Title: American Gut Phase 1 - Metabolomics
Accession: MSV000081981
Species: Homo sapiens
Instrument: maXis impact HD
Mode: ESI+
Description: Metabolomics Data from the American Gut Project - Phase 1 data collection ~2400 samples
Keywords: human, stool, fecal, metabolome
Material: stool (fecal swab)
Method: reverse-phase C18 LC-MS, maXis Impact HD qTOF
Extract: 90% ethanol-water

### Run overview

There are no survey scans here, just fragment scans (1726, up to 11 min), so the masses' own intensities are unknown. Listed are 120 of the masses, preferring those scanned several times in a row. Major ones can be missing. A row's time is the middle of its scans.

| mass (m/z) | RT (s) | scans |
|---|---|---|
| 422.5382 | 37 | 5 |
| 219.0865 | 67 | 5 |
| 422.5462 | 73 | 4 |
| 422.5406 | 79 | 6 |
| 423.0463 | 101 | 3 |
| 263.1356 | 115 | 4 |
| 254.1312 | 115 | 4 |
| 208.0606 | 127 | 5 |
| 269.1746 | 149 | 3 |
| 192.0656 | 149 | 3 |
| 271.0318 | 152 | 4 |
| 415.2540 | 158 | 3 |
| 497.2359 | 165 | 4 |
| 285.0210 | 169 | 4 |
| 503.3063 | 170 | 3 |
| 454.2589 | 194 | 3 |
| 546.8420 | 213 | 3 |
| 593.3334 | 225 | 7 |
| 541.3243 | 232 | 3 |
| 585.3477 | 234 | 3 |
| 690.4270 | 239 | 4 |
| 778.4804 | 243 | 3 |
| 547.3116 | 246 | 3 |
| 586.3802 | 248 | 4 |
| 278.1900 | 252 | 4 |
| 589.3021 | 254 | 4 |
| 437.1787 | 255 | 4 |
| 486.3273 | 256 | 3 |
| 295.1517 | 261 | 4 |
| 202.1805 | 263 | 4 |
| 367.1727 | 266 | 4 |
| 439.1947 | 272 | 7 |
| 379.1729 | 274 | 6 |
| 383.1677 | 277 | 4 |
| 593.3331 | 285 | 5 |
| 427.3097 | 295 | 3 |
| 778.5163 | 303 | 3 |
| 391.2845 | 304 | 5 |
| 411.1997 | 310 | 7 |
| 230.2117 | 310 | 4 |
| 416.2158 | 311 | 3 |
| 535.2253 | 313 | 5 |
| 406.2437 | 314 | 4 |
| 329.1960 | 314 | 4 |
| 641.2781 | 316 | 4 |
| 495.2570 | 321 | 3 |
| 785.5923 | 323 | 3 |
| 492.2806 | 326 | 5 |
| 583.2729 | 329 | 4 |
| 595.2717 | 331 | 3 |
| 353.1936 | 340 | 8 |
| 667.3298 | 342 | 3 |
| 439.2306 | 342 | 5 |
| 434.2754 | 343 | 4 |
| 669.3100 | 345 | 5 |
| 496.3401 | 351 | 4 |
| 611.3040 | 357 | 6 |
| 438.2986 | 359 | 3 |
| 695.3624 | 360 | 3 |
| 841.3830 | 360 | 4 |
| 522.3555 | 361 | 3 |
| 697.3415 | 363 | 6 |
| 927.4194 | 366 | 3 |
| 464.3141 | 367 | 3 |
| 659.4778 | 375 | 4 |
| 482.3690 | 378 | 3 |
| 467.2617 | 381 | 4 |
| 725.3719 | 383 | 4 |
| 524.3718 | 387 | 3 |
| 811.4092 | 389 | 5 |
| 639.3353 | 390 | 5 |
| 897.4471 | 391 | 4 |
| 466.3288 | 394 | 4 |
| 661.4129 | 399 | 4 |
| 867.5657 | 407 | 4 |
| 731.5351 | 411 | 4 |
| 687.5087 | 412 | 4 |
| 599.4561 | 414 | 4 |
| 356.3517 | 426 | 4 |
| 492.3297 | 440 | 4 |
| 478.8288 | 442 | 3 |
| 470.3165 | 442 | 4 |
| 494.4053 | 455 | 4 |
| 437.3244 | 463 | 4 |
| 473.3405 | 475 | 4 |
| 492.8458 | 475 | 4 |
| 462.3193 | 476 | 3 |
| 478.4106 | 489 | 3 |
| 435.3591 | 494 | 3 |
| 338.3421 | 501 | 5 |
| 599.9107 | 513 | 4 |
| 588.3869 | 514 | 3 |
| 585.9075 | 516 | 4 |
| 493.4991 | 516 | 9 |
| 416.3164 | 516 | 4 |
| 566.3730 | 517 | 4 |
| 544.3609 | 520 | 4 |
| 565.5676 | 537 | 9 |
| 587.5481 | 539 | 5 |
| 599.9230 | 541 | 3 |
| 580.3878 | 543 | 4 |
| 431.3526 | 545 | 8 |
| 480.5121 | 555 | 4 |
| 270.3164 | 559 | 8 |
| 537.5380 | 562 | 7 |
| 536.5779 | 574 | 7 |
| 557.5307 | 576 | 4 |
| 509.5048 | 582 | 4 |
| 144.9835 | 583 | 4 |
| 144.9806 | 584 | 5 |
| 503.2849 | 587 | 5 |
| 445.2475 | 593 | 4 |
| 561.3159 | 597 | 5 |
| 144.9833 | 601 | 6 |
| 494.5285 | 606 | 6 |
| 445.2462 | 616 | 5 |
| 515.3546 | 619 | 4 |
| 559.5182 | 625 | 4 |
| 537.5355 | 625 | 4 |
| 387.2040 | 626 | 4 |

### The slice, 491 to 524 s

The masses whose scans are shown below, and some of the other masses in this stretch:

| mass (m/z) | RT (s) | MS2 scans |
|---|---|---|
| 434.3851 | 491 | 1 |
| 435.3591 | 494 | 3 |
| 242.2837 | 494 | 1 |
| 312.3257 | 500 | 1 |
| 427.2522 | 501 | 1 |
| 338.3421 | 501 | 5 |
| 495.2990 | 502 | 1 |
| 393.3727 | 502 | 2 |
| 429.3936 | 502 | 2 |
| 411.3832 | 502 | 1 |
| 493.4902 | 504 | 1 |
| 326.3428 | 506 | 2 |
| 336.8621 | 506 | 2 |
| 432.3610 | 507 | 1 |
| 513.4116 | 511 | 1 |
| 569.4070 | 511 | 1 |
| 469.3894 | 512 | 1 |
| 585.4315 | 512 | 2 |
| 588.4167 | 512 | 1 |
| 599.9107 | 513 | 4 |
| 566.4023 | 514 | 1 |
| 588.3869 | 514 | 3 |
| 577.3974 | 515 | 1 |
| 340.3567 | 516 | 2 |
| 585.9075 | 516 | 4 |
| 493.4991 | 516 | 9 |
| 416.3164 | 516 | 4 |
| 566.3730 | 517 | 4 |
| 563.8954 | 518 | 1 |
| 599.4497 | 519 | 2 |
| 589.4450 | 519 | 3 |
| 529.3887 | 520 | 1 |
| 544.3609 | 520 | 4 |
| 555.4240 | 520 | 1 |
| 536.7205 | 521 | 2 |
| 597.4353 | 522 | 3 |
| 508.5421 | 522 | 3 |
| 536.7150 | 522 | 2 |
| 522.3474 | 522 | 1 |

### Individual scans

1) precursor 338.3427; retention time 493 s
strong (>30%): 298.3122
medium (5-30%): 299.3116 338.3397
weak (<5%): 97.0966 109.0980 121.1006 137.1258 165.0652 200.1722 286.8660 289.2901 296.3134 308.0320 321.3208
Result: Composition C22H44NO+; not identified further. This scan alone may not settle the call.

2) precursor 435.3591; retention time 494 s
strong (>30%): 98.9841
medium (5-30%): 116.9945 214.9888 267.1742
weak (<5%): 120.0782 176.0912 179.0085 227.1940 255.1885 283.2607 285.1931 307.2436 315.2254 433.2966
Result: [M+H]+ of C24H51O4P; best candidate, uncertain: Tris(2-ethylhexyl)phosphate, CCCCC(CC)COP(=O)(OCC(CC)CCCC)OCC(CC)CCCC. Likely class: Organic phosphoric acids and derivatives. This scan alone may not settle the call.
Possible structures for C24H51O4P [M+H]+ (probability): Tris(2-ethylhexyl)phosphate, CCCCC(CC)COP(=O)(OCC(CC)CCCC)OCC(CC)CCCC (0.52); trioctyl phosphate, CCCCCCCCOP(=O)(OCCCCCCCC)OCCCCCCCC (0.12); tris(6-methylheptan-2-yl) phosphate, CC(C)CCCC(C)OP(=O)(OC(C)CCCC(C)C)OC(C)CCCC(C)C (0.05); trioctan-4-yl phosphate, CCCCC(CCC)OP(=O)(OC(CCC)CCCC)OC(CCC)CCCC (0.04); tris(5-methylheptyl) phosphate, CCC(C)CCCCOP(=O)(OCCCCC(C)CC)OCCCCC(C)CC (0.04); none of these (0.23)
Fragment ions: 98.9841: H4O4P+

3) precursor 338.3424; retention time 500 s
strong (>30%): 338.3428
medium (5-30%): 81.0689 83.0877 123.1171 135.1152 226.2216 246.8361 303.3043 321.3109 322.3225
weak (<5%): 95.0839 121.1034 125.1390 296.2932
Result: Composition C22H44NO+; not identified further.

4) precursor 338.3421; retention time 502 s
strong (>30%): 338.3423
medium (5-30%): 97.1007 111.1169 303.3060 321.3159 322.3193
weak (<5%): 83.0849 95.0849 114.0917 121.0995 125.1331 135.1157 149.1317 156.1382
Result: A weak lead: FA 22:1 amide, C22H43NO, [M+H]+.
Fragment ions: 83.0849: C6H11+; 95.0849: C7H11+; 97.1007: C7H13+; 111.1169: C8H15+; 114.0917: C6H12NO+; 125.1331: C9H17+; 135.1157: C10H15+; 149.1317: C11H17+; 156.1382: C9H18NO+; 321.3159: C22H41O+ (NH3 lost); 338.3423: C22H44NO+ (precursor)

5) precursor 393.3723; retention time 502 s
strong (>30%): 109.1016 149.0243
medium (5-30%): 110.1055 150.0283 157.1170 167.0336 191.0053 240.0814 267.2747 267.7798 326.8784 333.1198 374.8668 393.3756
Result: Ion formula probably C26H49O2+. This scan alone may not settle the call.

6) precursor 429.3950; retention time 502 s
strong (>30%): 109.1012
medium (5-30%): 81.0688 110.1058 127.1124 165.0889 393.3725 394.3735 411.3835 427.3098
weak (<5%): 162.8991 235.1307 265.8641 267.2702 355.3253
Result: Composition C26H53O4+; not identified further. This scan alone may not settle the call.
Fragment ions: 81.0688: C6H9+; 109.1012: C8H13+; 127.1124: C8H15O+; 393.3725: C26H49O2+ (2 H2O lost); 411.3835: C26H51O3+ (H2O lost)

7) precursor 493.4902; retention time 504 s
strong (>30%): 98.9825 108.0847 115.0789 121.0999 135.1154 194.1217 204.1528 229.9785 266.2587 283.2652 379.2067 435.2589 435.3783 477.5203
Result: No confident formula. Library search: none.

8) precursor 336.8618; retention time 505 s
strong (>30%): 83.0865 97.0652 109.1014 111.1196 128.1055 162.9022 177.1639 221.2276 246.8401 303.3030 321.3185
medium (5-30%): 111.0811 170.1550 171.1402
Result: Small ions: 111.0811 C7H11O+, 109.1014 C8H13+, 97.0652 C6H9O+. No confident formula. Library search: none.

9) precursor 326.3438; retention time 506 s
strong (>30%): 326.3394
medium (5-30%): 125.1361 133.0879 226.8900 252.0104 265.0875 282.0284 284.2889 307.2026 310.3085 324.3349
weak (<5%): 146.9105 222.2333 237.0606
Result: Ion formula probably C21H44NO+. This scan alone may not settle the call.

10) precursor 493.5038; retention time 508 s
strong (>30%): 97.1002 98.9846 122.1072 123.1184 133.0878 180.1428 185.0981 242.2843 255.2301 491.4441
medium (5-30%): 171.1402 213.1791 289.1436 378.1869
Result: Small ions: 97.1002 C7H13+. No confident formula. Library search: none.

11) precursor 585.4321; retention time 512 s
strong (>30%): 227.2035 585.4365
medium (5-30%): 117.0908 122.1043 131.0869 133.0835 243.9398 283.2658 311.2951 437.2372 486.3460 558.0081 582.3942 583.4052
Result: Ion formula probably C31H62NaO8+. This scan alone may not settle the call.

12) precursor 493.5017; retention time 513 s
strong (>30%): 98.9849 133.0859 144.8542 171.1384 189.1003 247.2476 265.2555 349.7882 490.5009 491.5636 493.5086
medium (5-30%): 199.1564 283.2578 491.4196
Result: Small ions: 171.1384 C10H19O2+, 133.0859 C6H13O3+. Commonly read as 133.0859 (polyethylene glycol unit), though other structures fit. No confident formula. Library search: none.

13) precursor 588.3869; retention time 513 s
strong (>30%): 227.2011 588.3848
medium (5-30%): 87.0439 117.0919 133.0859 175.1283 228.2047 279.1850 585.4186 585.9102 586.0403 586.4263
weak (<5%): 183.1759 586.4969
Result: Ion formula probably C34H54NO7+. This scan alone may not settle the call.
Possible structures for C34H50O7 [M+NH4]+ (probability): carbenoxolone, CC1(C(=O)O)CCC2(C)CCC3(C)C(=CC(=O)C4C5(C)CCC(OC(=O)CCC(=O)O)C(C)(C)C5CCC43C)C2C1 (0.25); none of these (0.75)
Fragment ions: 87.0439: C4H7O2+; 227.2011: C14H27O2+; 588.3848: C34H54NO7+ (precursor)

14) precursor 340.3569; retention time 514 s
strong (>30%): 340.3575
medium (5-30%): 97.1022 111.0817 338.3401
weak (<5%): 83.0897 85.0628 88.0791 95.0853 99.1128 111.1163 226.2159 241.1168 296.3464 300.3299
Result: Ion formula probably C22H46NO+.

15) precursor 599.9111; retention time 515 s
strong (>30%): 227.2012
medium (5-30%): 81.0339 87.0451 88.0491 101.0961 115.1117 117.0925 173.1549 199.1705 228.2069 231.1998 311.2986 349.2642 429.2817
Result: Small ions: 115.1117 C7H15O+, 101.0961 C6H13O+, 81.0339 C5H5O+. No confident formula. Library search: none.

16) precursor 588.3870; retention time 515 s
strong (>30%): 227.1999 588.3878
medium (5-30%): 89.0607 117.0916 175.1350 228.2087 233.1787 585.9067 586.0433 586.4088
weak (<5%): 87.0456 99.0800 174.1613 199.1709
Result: Ion formula probably C34H54NO7+. This scan alone may not settle the call.
Possible structures for C34H50O7 [M+NH4]+ (probability): carbenoxolone, CC1(C(=O)O)CCC2(C)CCC3(C)C(=CC(=O)C4C5(C)CCC(OC(=O)CCC(=O)O)C(C)(C)C5CCC43C)C2C1 (0.25); none of these (0.75)
Fragment ions: 99.0800: C6H11O+; 117.0916: C6H13O2+; 175.1350: C12H17N+•; 227.1999: C14H27O2+; 588.3878: C34H54NO7+ (precursor)

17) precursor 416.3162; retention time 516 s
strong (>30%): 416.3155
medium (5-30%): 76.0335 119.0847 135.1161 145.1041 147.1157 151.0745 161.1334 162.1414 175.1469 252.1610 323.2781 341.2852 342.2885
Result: Ion formula probably C26H42NO3+.

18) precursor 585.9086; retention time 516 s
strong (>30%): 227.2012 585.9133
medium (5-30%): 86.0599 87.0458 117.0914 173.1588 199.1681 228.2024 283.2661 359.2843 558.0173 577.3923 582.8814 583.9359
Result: Small ions: 117.0914 C6H13O2+, 86.0599 C4H8NO+. No confident formula. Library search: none.

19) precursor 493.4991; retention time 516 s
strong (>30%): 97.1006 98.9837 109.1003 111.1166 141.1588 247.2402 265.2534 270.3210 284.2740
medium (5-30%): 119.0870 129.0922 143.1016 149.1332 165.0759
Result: Ion formula probably C33H65O2+. Much of the strong signal is not assigned to this ion.

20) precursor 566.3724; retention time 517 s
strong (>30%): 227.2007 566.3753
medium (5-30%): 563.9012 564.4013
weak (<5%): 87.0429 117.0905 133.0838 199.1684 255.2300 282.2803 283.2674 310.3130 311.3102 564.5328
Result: Small ions: 87.0429 C4H7O2+. No confident formula. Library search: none.

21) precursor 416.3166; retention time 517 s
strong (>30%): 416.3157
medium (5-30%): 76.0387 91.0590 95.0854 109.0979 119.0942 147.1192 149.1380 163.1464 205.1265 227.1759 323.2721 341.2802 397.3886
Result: Composition C26H42NO3+; not identified further.

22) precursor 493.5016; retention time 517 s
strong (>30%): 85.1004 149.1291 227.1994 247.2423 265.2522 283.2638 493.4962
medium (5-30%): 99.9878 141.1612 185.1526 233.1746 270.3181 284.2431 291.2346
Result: Small ions: 85.1004 C6H13+. No confident formula. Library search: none.

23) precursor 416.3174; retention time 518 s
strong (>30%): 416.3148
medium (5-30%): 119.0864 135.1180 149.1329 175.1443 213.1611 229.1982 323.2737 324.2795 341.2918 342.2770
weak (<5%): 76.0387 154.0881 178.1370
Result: Likely Glycolithocholic acid, CC(CCC(=O)NCC(=O)O)C1CCC2C3CCC4CC(O)CCC4(C)C3CCC12C or a close isomer (C26H43NO4, [M+H-H2O]+).

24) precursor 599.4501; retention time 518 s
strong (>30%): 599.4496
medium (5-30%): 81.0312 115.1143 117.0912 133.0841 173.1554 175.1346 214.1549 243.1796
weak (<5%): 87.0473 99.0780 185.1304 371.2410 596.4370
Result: Ion formula probably C32H64NaO8+. Another ion of the same compound would help confirm this.

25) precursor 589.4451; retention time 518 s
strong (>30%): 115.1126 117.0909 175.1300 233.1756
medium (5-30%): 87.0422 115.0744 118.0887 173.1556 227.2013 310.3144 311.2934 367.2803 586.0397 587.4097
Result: Ion formula probably C36H61O6+. This scan alone may not settle the call.

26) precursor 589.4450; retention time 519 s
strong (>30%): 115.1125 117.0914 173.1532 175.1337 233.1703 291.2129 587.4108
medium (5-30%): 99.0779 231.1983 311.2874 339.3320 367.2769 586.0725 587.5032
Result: Ion formula probably C36H61O6+.

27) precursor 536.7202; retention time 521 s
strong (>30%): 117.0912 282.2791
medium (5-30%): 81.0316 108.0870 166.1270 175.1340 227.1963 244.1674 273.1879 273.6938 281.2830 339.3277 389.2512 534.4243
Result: Small ions: 117.0912 C6H13O2+. No confident formula. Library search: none.

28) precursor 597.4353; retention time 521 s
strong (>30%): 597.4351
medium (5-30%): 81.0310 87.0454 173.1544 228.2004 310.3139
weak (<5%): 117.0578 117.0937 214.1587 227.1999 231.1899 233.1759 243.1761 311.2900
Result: Ion formula probably C32H62NaO8+. Another ion of the same compound would help confirm this.

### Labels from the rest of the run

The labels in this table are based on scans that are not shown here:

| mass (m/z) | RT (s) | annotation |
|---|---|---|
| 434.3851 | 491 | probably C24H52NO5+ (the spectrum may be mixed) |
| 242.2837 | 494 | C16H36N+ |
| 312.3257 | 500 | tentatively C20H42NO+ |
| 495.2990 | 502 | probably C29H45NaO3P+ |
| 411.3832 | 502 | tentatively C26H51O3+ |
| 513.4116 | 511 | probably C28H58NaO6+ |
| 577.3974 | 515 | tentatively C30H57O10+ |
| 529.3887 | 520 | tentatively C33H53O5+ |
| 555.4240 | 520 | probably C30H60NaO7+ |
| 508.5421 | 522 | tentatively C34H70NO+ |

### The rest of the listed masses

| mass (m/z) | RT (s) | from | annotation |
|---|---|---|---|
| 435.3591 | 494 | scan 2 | tentatively Tris(2-ethylhexyl)phosphate, C24H51O4P [M+H]+, usually a lab contaminant |
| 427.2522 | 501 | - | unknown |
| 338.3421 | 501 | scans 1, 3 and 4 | tentatively FA 22:1 amide, C22H43NO [M+H]+, usually a lab contaminant |
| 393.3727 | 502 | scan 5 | tentatively C26H49O2+ |
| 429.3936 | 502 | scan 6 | probably C26H53O4+ |
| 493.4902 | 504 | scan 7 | unknown |
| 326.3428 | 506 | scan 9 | tentatively C21H44NO+ |
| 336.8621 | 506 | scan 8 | unknown |
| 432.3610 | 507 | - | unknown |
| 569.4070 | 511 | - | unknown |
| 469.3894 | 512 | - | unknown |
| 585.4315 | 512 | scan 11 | tentatively C31H62NaO8+ |
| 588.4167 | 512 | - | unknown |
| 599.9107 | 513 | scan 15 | unknown |
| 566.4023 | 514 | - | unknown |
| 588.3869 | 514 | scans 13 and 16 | tentatively C34H54NO7+ |
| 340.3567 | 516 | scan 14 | tentatively C22H46NO+ |
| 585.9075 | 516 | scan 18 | unknown |
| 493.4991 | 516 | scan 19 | tentatively C33H65O2+ (the spectrum may be mixed) |
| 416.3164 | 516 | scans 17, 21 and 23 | likely Glycolithocholic acid or an isomer, C26H43NO4 [M+H-H2O]+ |
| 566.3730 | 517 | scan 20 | unknown |
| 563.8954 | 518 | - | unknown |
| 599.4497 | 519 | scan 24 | tentatively C32H64NaO8+ |
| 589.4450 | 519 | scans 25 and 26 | tentatively C36H61O6+ |
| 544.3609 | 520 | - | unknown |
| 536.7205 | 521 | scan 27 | unknown |
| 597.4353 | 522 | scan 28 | tentatively C32H62NaO8+ |
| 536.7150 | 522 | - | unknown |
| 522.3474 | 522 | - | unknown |